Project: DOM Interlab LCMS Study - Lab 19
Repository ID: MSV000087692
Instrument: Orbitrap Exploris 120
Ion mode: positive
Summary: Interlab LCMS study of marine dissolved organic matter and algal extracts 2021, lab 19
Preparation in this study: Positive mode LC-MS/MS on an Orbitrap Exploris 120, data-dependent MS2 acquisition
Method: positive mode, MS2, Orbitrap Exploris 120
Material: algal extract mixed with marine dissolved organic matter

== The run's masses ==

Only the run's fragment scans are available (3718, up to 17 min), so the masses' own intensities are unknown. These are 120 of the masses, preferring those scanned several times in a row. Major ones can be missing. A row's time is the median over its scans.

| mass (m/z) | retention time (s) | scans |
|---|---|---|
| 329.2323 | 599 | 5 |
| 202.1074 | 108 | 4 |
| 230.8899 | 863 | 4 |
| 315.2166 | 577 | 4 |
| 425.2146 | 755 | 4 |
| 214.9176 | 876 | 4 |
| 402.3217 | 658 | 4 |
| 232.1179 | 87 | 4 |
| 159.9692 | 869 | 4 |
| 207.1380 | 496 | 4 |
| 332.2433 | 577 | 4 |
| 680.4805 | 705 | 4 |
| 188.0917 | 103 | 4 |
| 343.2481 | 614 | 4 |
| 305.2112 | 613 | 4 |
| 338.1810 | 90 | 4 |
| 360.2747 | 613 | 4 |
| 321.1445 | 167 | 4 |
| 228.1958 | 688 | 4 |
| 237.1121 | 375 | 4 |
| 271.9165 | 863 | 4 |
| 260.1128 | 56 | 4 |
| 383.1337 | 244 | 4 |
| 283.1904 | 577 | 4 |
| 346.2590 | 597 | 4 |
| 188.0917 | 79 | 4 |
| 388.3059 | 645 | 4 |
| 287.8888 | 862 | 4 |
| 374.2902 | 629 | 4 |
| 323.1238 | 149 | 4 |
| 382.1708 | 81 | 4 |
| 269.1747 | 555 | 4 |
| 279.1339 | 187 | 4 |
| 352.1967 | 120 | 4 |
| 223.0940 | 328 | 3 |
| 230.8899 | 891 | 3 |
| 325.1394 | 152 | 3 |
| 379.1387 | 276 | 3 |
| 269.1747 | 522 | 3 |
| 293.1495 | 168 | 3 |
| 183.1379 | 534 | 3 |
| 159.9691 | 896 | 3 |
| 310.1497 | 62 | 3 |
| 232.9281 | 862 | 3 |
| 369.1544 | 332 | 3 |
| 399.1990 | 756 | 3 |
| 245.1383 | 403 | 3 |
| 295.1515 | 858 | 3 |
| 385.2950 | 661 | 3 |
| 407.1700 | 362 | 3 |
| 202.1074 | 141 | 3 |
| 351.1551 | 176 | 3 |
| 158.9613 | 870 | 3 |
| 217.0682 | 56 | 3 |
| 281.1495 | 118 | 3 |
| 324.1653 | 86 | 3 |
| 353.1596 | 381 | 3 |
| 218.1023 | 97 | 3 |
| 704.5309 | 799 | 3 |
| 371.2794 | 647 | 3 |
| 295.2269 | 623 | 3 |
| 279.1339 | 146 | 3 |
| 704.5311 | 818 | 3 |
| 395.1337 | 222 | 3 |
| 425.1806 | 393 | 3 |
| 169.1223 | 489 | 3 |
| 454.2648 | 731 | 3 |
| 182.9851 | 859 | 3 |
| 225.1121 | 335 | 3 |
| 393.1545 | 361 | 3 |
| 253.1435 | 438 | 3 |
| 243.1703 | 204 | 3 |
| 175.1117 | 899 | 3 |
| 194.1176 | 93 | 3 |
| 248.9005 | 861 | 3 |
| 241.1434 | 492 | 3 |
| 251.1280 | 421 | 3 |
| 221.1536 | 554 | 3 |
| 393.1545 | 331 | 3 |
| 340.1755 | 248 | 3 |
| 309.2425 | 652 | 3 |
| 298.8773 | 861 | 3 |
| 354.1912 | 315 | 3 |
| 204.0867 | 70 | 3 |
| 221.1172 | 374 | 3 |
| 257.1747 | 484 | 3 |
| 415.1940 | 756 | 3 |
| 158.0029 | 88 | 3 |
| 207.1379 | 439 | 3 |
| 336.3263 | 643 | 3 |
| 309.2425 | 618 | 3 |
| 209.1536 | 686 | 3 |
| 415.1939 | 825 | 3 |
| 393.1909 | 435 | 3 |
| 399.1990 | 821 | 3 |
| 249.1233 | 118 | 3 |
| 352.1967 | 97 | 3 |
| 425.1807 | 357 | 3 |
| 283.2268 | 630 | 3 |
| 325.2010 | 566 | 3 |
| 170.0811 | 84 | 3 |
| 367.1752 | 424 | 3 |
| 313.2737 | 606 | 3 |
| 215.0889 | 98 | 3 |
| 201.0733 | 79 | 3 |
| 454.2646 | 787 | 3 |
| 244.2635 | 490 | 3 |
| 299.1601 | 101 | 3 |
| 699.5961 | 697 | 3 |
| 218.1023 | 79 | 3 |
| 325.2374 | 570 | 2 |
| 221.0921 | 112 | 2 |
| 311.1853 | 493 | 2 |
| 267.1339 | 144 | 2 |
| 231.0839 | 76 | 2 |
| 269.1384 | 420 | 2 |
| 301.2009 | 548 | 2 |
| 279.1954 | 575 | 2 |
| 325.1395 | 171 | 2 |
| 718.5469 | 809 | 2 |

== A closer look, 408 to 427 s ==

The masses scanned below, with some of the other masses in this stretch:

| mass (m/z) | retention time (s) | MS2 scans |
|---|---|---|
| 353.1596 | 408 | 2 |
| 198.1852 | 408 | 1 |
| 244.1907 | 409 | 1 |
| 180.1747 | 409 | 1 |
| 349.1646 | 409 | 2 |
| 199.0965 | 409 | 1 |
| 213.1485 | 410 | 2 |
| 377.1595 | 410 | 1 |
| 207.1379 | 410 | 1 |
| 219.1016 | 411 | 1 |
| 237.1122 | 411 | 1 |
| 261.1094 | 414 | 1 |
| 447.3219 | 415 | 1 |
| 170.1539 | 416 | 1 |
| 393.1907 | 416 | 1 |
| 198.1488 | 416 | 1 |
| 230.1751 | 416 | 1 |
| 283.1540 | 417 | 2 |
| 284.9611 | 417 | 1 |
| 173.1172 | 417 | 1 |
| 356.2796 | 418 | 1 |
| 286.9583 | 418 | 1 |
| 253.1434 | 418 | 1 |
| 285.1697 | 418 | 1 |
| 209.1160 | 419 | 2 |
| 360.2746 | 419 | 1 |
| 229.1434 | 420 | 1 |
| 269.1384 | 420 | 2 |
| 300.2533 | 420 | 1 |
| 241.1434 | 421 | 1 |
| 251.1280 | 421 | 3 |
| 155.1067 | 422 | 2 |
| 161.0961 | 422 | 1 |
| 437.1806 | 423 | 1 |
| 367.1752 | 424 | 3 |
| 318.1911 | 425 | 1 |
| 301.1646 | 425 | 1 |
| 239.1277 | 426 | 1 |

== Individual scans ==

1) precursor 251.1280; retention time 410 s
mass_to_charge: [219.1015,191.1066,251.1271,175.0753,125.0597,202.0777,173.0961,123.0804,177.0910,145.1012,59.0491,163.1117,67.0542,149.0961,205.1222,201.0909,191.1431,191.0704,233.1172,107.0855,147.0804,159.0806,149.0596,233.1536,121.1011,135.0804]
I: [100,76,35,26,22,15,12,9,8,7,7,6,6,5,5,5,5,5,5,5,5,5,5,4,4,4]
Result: The ion is C14H19O4+. Estimated probability 1.00.
Assigned peaks:
- 59.0491 C3H7O+
- 67.0542 C5H7+
- 107.0855 C8H11+
- 125.0597 C7H9O2+
- 135.0804 C9H11O+
- 145.1012 C11H13+
- 147.0804 C10H11O+
- 149.0596 C9H9O2+
- 149.0961 C10H13O+
- 159.0806 C11H11O+ (C3H8O3 lost)
- 163.1117 C11H15O+ (C3H4O3 lost)
- 173.0961 C12H13O+ (C2H6O3 lost)
- 175.0753 C11H11O2+ (C3H8O2 lost)
- 177.0910 C11H13O2+ (C3H6O2 lost)
- 191.0704 C11H11O3+ (C3H8O lost)
- 191.1066 C12H15O2+ (C2H4O2 lost)
- 201.0909 C13H13O2+
- 205.1222 C13H17O2+ (CH2O2 lost)
- 219.1015 C13H15O3+ (CH4O lost)
- 233.1172 C14H17O3+ (H2O lost)
- 251.1271 C14H19O4+ (precursor)

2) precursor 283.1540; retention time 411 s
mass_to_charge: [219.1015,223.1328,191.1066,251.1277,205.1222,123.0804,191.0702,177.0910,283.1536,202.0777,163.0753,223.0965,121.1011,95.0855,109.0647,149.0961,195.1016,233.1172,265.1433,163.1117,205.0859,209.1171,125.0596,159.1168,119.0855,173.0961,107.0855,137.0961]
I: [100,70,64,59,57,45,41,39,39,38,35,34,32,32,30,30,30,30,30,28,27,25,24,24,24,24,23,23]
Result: The ion is C15H23O5+. Estimated probability 1.00.
Assigned peaks:
- 95.0855 C7H11+
- 107.0855 C8H11+
- 109.0647 C7H9O+
- 119.0855 C9H11+
- 125.0596 C7H9O2+
- 137.0961 C9H13O+
- 149.0961 C10H13O+
- 159.1168 C12H15+
- 163.0753 C10H11O2+
- 163.1117 C11H15O+
- 173.0961 C12H13O+
- 177.0910 C11H13O2+
- 191.1066 C12H15O2+ (C3H8O3 lost)
- 195.1016 C11H15O3+ (C4H8O2 lost)
- 205.0859 C12H13O3+
- 205.1222 C13H17O2+ (C2H6O3 lost)
- 209.1171 C12H17O3+ (C3H6O2 lost)
- 219.1015 C13H15O3+
- 223.0965 C12H15O4+ (C3H8O lost)
- 223.1328 C13H19O3+ (C2H4O2 lost)
- 233.1172 C14H17O3+
- 251.1277 C14H19O4+ (CH4O lost)
- 265.1433 C15H21O4+ (H2O lost)
- 283.1536 C15H23O5+ (precursor)

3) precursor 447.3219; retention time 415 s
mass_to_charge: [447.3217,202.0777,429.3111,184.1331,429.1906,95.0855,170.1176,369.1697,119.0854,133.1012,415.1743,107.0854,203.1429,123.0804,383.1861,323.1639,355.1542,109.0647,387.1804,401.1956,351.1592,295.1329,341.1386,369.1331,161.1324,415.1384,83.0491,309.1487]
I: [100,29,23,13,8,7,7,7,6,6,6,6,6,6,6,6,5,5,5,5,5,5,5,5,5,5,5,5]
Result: Ion formula probably C26H43N2O4+. Estimated probability 0.73.
Assigned peaks:
- 83.0491 C5H7O+
- 95.0855 C7H11+
- 107.0854 C8H11+
- 109.0647 C7H9O+
- 119.0854 C9H11+
- 133.1012 C10H13+
- 161.1324 C12H17+
- 170.1176 C9H16NO2+
- 184.1331 C10H18NO2+
- 203.1429 C14H19O+
- 429.3111 C26H41N2O3+ (H2O lost)
- 447.3217 C26H43N2O4+ (precursor)

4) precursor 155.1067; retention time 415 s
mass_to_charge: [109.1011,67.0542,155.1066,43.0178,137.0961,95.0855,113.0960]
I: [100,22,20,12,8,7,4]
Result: The ion is C9H15O2+. Estimated probability 1.00.
Assigned peaks:
- 43.0178 C2H3O+
- 67.0542 C5H7+ (C4H8O2 lost)
- 95.0855 C7H11+ (C2H4O2 lost)
- 109.1011 C8H13+ (CH2O2 lost)
- 113.0960 C7H13O+ (C2H2O lost)
- 137.0961 C9H13O+ (H2O lost)
- 155.1066 C9H15O2+ (precursor)

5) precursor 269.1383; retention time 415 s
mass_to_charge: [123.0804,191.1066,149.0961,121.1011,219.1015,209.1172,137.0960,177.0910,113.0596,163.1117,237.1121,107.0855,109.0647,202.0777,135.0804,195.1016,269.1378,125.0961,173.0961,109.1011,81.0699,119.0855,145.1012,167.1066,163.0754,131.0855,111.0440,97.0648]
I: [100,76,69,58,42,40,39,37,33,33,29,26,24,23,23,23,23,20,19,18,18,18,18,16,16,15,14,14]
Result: The ion is C14H21O5+. Estimated probability 0.99.
Assigned peaks:
- 81.0699 C6H9+
- 97.0648 C6H9O+
- 107.0855 C8H11+
- 109.0647 C7H9O+
- 109.1011 C8H13+
- 111.0440 C6H7O2+
- 113.0596 C6H9O2+
- 119.0855 C9H11+
- 125.0961 C8H13O+
- 131.0855 C10H11+
- 135.0804 C9H11O+
- 137.0960 C9H13O+
- 145.1012 C11H13+
- 149.0961 C10H13O+
- 163.0754 C10H11O2+
- 163.1117 C11H15O+
- 167.1066 C10H15O2+
- 173.0961 C12H13O+
- 177.0910 C11H13O2+ (C3H8O3 lost)
- 191.1066 C12H15O2+ (C2H6O3 lost)
- 195.1016 C11H15O3+ (C3H6O2 lost)
- 209.1172 C12H17O3+ (C2H4O2 lost)
- 219.1015 C13H15O3+
- 237.1121 C13H17O4+ (CH4O lost)
- 269.1378 C14H21O5+ (precursor)

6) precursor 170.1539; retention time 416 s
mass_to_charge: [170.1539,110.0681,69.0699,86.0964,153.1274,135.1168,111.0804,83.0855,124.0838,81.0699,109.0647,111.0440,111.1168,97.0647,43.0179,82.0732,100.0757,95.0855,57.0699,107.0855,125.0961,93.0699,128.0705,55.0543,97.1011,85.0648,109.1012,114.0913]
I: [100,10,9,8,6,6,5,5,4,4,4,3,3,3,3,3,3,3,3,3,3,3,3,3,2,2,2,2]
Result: Ion C10H20NO+, likely [M+H]+ of C10H19NO; structure open. Estimated probability 0.77.
Assigned peaks:
- 43.0179 C2H3O+
- 55.0543 C4H7+
- 57.0699 C4H9+
- 69.0699 C5H9+
- 81.0699 C6H9+ (C4H11NO lost)
- 83.0855 C6H11+ (C4H9NO lost)
- 85.0648 C5H9O+ (C5H11N lost)
- 86.0964 C5H12N+ (C5H8O lost)
- 93.0699 C7H9+
- 95.0855 C7H11+ (C3H9NO lost)
- 97.0647 C6H9O+ (C4H11N lost)
- 97.1011 C7H13+ (C3H7NO lost)
- 100.0757 C5H10NO+ (C5H10 lost)
- 107.0855 C8H11+
- 109.1012 C8H13+ (C2H7NO lost)
- 111.0804 C7H11O+ (C3H9N lost)
- 111.1168 C8H15+ (C2H5NO lost)
- 114.0913 C6H12NO+ (C4H8 lost)
- 125.0961 C8H13O+ (C2H7N lost)
- 135.1168 C10H15+ (H2O + NH3 lost)
- 153.1274 C10H17O+ (NH3 lost)
- 170.1539 C10H20NO+ (precursor)

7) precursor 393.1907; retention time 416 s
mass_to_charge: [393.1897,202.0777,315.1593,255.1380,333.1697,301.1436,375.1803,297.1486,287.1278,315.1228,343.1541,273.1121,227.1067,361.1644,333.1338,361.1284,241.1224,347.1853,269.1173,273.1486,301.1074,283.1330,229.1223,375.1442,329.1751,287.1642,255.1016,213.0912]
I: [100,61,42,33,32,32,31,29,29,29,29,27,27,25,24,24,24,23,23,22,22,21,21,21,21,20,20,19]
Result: Ion C21H29O7+, likely [M+H]+ of C21H28O7; structure open. Estimated probability 0.75.
Assigned peaks:
- 213.0912 C14H13O2+
- 227.1067 C15H15O2+
- 229.1223 C15H17O2+
- 241.1224 C16H17O2+
- 255.1380 C17H19O2+
- 273.1121 C16H17O4+
- 273.1486 C17H21O3+
- 283.1330 C18H19O3+
- 287.1278 C17H19O4+
- 287.1642 C18H23O3+
- 297.1486 C19H21O3+
- 301.1436 C18H21O4+ (C3H8O3 lost)
- 315.1228 C18H19O5+
- 315.1593 C19H23O4+ (C2H6O3 lost)
- 329.1751 C20H25O4+ (CH2O2 + H2O lost)
- 333.1338 C18H21O6+ (C3H8O lost)
- 333.1697 C19H25O5+ (C2H4O2 lost)
- 343.1541 C20H23O5+
- 347.1853 C20H27O5+ (CH2O2 lost)
- 361.1644 C20H25O6+ (CH4O lost)
- 375.1803 C21H27O6+ (H2O lost)
- 393.1897 C21H29O7+ (precursor)

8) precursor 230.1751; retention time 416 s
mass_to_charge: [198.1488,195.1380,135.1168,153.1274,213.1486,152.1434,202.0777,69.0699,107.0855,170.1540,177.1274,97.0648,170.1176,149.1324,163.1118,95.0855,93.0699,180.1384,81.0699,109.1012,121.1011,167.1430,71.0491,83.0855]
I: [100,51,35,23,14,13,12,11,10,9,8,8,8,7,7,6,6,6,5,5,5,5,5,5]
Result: Ion C12H24NO3+, likely [M+H]+ of C12H23NO3; structure open. Estimated probability 0.95.
Assigned peaks:
- 69.0699 C5H9+
- 71.0491 C4H7O+
- 81.0699 C6H9+
- 83.0855 C6H11+
- 93.0699 C7H9+
- 95.0855 C7H11+
- 97.0648 C6H9O+
- 107.0855 C8H11+
- 109.1012 C8H13+
- 135.1168 C10H15+
- 149.1324 C11H17+
- 152.1434 C10H18N+ (C2H6O3 lost)
- 153.1274 C10H17O+ (C2H7NO2 lost)
- 163.1118 C11H15O+
- 167.1430 C11H19O+ (CH5NO2 lost)
- 170.1176 C9H16NO2+ (C3H8O lost)
- 170.1540 C10H20NO+ (C2H4O2 lost)
- 177.1274 C12H17O+ (2 H2O + NH3 lost)
- 180.1384 C11H18NO+
- 195.1380 C12H19O2+ (H2O + NH3 lost)
- 198.1488 C11H20NO2+ (CH4O lost)
- 213.1486 C12H21O3+ (NH3 lost)

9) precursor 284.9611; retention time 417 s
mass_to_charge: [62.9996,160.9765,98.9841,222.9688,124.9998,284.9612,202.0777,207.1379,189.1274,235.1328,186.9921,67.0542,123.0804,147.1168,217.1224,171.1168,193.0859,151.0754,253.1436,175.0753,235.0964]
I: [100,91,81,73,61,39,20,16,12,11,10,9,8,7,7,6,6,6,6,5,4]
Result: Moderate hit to Tris(2-chloroethyl) phosphate, O=P(OCCCl)(OCCCl)OCCCl; C6H12Cl3O4P as [M+H]+. The formula is firmer than the structure.

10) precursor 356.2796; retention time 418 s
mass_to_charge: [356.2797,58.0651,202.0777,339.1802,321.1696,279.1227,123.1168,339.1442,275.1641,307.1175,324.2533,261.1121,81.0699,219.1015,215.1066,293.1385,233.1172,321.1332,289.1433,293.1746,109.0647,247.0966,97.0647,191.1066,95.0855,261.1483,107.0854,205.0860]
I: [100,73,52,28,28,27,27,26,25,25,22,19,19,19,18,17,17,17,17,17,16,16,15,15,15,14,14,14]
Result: Ion formula probably C20H38NO4+. This spectrum alone may not be enough to confirm it.

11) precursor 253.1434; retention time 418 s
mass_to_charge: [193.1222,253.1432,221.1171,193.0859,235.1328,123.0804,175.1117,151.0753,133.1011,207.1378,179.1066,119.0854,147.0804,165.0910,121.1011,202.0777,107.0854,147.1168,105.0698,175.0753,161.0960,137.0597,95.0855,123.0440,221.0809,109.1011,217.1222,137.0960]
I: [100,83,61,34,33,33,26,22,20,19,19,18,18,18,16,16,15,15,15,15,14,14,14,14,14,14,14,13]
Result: Ion C14H21O4+, likely [M+H]+ of C14H20O4; structure open. Estimated probability 0.77.
Assigned peaks:
- 95.0855 C7H11+
- 105.0698 C8H9+
- 107.0854 C8H11+
- 109.1011 C8H13+
- 119.0854 C9H11+
- 123.0440 C7H7O2+
- 133.1011 C10H13+
- 137.0597 C8H9O2+
- 137.0960 C9H13O+
- 147.0804 C10H11O+
- 147.1168 C11H15+
- 151.0753 C9H11O2+
- 161.0960 C11H13O+ (C3H8O3 lost)
- 165.0910 C10H13O2+ (C4H8O2 lost)
- 175.0753 C11H11O2+
- 175.1117 C12H15O+ (C2H6O3 lost)
- 179.1066 C11H15O2+ (C3H6O2 lost)
- 193.0859 C11H13O3+ (C3H8O lost)
- 193.1222 C12H17O2+ (C2H4O2 lost)
- 207.1378 C13H19O2+ (CH2O2 lost)
- 217.1222 C14H17O2+ (2 H2O lost)
- 221.1171 C13H17O3+ (CH4O lost)
- 235.1328 C14H19O3+ (H2O lost)
- 253.1432 C14H21O4+ (precursor)

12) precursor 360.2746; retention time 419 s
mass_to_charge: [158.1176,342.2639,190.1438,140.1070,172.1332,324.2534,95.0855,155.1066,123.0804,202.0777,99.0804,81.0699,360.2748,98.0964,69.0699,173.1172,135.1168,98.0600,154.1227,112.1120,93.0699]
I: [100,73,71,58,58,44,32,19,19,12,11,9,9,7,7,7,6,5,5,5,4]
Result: Ion C19H38NO5+, likely [M+H]+ of C19H37NO5; structure open. Estimated probability 0.98.
Assigned peaks:
- 69.0699 C5H9+
- 81.0699 C6H9+
- 93.0699 C7H9+
- 95.0855 C7H11+
- 98.0600 C5H8NO+
- 98.0964 C6H12N+
- 99.0804 C6H11O+
- 112.1120 C7H14N+
- 135.1168 C10H15+
- 140.1070 C8H14NO+
- 154.1227 C9H16NO+
- 155.1066 C9H15O2+
- 158.1176 C8H16NO2+
- 172.1332 C9H18NO2+
- 173.1172 C9H17O3+
- 190.1438 C9H20NO3+
- 324.2534 C19H34NO3+ (2 H2O lost)
- 342.2639 C19H36NO4+ (H2O lost)
- 360.2748 C19H38NO5+ (precursor)

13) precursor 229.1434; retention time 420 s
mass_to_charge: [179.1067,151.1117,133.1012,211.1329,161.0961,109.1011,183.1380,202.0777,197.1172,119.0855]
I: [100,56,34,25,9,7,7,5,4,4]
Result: Ion C12H21O4+, likely [M+H]+ of C12H20O4; structure open. Estimated probability 0.99.
Assigned peaks:
- 109.1011 C8H13+
- 119.0855 C9H11+
- 133.1012 C10H13+
- 151.1117 C10H15O+ (C2H6O3 lost)
- 161.0961 C11H13O+
- 179.1067 C11H15O2+
- 183.1380 C11H19O2+ (CH2O2 lost)
- 197.1172 C11H17O3+ (CH4O lost)
- 211.1329 C12H19O3+ (H2O lost)

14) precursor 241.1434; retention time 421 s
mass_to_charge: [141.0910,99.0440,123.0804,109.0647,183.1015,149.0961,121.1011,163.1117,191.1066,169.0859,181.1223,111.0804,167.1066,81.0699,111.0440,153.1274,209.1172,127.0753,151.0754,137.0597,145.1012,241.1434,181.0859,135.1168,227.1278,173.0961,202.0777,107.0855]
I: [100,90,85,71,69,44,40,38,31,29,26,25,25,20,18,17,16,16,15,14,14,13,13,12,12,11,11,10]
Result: The ion is C13H21O4+. Estimated probability 1.00.
Assigned peaks:
- 81.0699 C6H9+
- 99.0440 C5H7O2+
- 107.0855 C8H11+
- 109.0647 C7H9O+
- 111.0440 C6H7O2+
- 111.0804 C7H11O+
- 127.0753 C7H11O2+
- 135.1168 C10H15+
- 137.0597 C8H9O2+
- 141.0910 C8H13O2+
- 145.1012 C11H13+
- 149.0961 C10H13O+ (C3H8O3 lost)
- 151.0754 C9H11O2+ (C4H10O2 lost)
- 153.1274 C10H17O+ (C3H4O3 lost)
- 163.1117 C11H15O+ (C2H6O3 lost)
- 167.1066 C10H15O2+ (C3H6O2 lost)
- 169.0859 C9H13O3+ (C4H8O lost)
- 173.0961 C12H13O+
- 181.0859 C10H13O3+ (C3H8O lost)
- 181.1223 C11H17O2+ (C2H4O2 lost)
- 183.1015 C10H15O3+ (C3H6O lost)
- 191.1066 C12H15O2+
- 209.1172 C12H17O3+ (CH4O lost)
- 227.1278 C12H19O4+ (CH2 lost)
- 241.1434 C13H21O4+ (precursor)

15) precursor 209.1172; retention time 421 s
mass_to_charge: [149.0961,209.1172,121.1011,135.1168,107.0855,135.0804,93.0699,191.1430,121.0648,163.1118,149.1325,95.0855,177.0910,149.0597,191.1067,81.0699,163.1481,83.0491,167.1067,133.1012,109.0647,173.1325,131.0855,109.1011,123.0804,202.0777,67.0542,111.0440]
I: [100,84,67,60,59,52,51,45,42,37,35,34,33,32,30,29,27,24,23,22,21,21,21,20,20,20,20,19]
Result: The ion is C12H17O3+. Estimated probability 0.99.
Assigned peaks:
- 67.0542 C5H7+
- 81.0699 C6H9+
- 83.0491 C5H7O+
- 93.0699 C7H9+
- 95.0855 C7H11+
- 107.0855 C8H11+
- 109.0647 C7H9O+
- 109.1011 C8H13+
- 111.0440 C6H7O2+ (C6H10O lost)
- 121.0648 C8H9O+ (C4H8O2 lost)
- 131.0855 C10H11+ (C2H6O3 lost)
- 133.1012 C10H13+ (C2H4O3 lost)
- 135.0804 C9H11O+ (C3H6O2 lost)
- 135.1168 C10H15+ (C2H2O3 lost)
- 149.0597 C9H9O2+ (C3H8O lost)
- 149.0961 C10H13O+ (C2H4O2 lost)
- 163.1118 C11H15O+ (CH2O2 lost)
- 167.1067 C10H15O2+ (C2H2O lost)
- 177.0910 C11H13O2+ (CH4O lost)
- 191.1067 C12H15O2+ (H2O lost)
- 209.1172 C12H17O3+ (precursor)

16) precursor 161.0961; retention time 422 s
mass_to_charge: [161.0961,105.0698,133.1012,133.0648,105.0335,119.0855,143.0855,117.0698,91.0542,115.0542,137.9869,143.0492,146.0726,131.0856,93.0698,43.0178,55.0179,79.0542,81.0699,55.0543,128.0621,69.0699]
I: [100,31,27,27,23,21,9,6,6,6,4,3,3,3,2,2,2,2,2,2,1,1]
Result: The ion is C11H13O+. Estimated probability 1.00.
Assigned peaks:
- 43.0178 C2H3O+
- 55.0179 C3H3O+
- 55.0543 C4H7+
- 69.0699 C5H9+ (C6H4O lost)
- 79.0542 C6H7+ (C5H6O lost)
- 81.0699 C6H9+ (C5H4O lost)
- 91.0542 C7H7+ (C4H6O lost)
- 93.0698 C7H9+ (C4H4O lost)
- 105.0335 C7H5O+ (C4H8 lost)
- 105.0698 C8H9+ (C3H4O lost)
- 115.0542 C9H7+ (C2H6O lost)
- 117.0698 C9H9+ (C2H4O lost)
- 119.0855 C9H11+ (C2H2O lost)
- 131.0856 C10H11+ (CH2O lost)
- 133.0648 C9H9O+ (C2H4 lost)
- 133.1012 C10H13+ (CO lost)
- 143.0855 C11H11+ (H2O lost)
- 146.0726 C10H10O+•
- 161.0961 C11H13O+ (precursor)

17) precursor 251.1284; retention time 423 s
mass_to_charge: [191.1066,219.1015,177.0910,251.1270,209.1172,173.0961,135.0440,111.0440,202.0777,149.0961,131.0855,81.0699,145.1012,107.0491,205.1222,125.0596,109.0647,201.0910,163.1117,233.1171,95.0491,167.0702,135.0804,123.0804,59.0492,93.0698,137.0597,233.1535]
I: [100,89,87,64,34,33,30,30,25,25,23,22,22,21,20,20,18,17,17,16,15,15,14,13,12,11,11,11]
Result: The ion is C14H19O4+. Possibly formed in the source. Estimated probability 1.00.
Assigned peaks:
- 59.0492 C3H7O+
- 81.0699 C6H9+
- 93.0698 C7H9+
- 95.0491 C6H7O+
- 107.0491 C7H7O+
- 109.0647 C7H9O+
- 111.0440 C6H7O2+
- 125.0596 C7H9O2+
- 131.0855 C10H11+
- 135.0440 C8H7O2+
- 135.0804 C9H11O+
- 137.0597 C8H9O2+
- 145.1012 C11H13+
- 149.0961 C10H13O+
- 163.1117 C11H15O+ (C3H4O3 lost)
- 167.0702 C9H11O3+ (C5H8O lost)
- 173.0961 C12H13O+ (C2H6O3 lost)
- 177.0910 C11H13O2+ (C3H6O2 lost)
- 191.1066 C12H15O2+ (C2H4O2 lost)
- 201.0910 C13H13O2+
- 205.1222 C13H17O2+ (CH2O2 lost)
- 209.1172 C12H17O3+ (C2H2O lost)
- 219.1015 C13H15O3+ (CH4O lost)
- 233.1171 C14H17O3+ (H2O lost)
- 251.1270 C14H19O4+ (precursor)

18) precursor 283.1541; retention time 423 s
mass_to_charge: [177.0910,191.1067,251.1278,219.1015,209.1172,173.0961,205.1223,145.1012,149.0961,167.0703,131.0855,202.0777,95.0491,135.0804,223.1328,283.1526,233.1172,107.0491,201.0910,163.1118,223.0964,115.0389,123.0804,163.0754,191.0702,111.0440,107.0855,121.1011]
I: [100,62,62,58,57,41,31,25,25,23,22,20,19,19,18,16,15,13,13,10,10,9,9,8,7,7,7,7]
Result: Ion C15H23O5+, likely [M+H]+ of C15H22O5; structure open. Estimated probability 0.91.
Assigned peaks:
- 95.0491 C6H7O+
- 107.0491 C7H7O+
- 107.0855 C8H11+
- 111.0440 C6H7O2+
- 115.0389 C5H7O3+
- 131.0855 C10H11+
- 135.0804 C9H11O+
- 145.1012 C11H13+
- 149.0961 C10H13O+
- 163.0754 C10H11O2+
- 163.1118 C11H15O+
- 167.0703 C9H11O3+
- 173.0961 C12H13O+
- 177.0910 C11H13O2+
- 191.1067 C12H15O2+ (C3H8O3 lost)
- 201.0910 C13H13O2+
- 205.1223 C13H17O2+ (C2H6O3 lost)
- 209.1172 C12H17O3+ (C3H6O2 lost)
- 219.1015 C13H15O3+
- 223.0964 C12H15O4+ (C3H8O lost)
- 223.1328 C13H19O3+ (C2H4O2 lost)
- 233.1172 C14H17O3+
- 251.1278 C14H19O4+ (CH4O lost)
- 283.1526 C15H23O5+ (precursor)

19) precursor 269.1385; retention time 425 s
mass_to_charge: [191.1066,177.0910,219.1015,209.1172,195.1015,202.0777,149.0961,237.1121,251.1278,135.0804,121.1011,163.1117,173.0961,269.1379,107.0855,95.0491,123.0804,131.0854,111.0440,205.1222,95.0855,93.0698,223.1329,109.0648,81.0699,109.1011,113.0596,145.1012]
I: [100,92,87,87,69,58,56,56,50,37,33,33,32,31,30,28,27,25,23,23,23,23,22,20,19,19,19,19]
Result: Ion C14H21O5+, likely [M+H]+ of C14H20O5; structure open. Estimated probability 0.86.
Assigned peaks:
- 81.0699 C6H9+
- 93.0698 C7H9+
- 95.0491 C6H7O+
- 95.0855 C7H11+
- 107.0855 C8H11+
- 109.0648 C7H9O+
- 109.1011 C8H13+
- 111.0440 C6H7O2+
- 113.0596 C6H9O2+
- 131.0854 C10H11+
- 135.0804 C9H11O+
- 145.1012 C11H13+
- 149.0961 C10H13O+
- 163.1117 C11H15O+
- 173.0961 C12H13O+
- 177.0910 C11H13O2+ (C3H8O3 lost)
- 191.1066 C12H15O2+ (C2H6O3 lost)
- 195.1015 C11H15O3+ (C3H6O2 lost)
- 205.1222 C13H17O2+ (CH2O2 + H2O lost)
- 209.1172 C12H17O3+ (C2H4O2 lost)
- 219.1015 C13H15O3+
- 223.1329 C13H19O3+ (CH2O2 lost)
- 237.1121 C13H17O4+ (CH4O lost)
- 251.1278 C14H19O4+ (H2O lost)
- 269.1379 C14H21O5+ (precursor)

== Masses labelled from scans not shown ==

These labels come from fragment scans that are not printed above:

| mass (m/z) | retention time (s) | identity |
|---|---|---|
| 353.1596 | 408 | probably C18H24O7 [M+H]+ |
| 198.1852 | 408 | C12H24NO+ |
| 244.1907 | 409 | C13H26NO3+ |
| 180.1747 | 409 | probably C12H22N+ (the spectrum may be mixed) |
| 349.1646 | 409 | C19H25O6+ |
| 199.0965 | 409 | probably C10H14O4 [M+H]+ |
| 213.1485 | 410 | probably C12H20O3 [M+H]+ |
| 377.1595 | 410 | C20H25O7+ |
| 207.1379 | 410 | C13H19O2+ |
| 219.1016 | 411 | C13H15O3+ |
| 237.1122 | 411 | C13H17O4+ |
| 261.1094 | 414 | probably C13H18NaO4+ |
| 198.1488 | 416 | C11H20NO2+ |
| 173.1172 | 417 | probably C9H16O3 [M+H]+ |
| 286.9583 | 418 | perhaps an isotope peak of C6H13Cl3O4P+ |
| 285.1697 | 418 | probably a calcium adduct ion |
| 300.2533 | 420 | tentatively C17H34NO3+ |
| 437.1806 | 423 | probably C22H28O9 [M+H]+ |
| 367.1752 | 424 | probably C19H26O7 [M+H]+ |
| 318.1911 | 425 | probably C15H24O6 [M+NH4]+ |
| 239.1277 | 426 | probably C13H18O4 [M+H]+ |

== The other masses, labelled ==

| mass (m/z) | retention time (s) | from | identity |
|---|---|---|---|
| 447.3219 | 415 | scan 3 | tentatively C26H43N2O4+ |
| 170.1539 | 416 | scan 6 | probably C10H19NO [M+H]+ |
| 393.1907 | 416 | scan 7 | probably C21H28O7 [M+H]+ |
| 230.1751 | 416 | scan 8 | probably C12H23NO3 [M+H]+ |
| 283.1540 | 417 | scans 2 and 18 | probably C15H22O5 [M+H]+ |
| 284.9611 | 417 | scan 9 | tentatively Tris(2-chloroethyl) phosphate or an isomer, C6H12Cl3O4P [M+H]+, usually a lab contaminant |
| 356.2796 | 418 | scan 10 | tentatively C20H38NO4+ |
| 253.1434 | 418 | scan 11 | probably C14H20O4 [M+H]+ |
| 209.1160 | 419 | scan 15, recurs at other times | C12H17O3+ (perhaps background, or a peak's tail) |
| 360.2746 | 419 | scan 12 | probably C19H37NO5 [M+H]+ |
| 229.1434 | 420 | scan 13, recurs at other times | probably C12H20O4 [M+H]+ (perhaps background, or a peak's tail) |
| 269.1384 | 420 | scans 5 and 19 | probably C14H20O5 [M+H]+ |
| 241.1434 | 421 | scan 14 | C13H21O4+ |
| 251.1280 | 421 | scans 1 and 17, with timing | probably [M+H-H2O]+ of the molecule that gives 269.1384 (C14H20O5) |
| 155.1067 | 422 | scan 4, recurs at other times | C9H15O2+ (perhaps background, or a peak's tail) |
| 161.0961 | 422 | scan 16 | C11H13O+ |
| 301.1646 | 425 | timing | probably [M+H]+ of the molecule that gives 318.1911 (C15H24O6) |

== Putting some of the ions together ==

- At 420 s, 2 masses probably come from one molecule, C14H20O5: 269.1384 [M+H]+ and 251.1280 [M+H-H2O]+.
- At 425 s, 2 masses probably come from one molecule, C15H24O6: 318.1911 [M+NH4]+ and 301.1646 [M+H]+.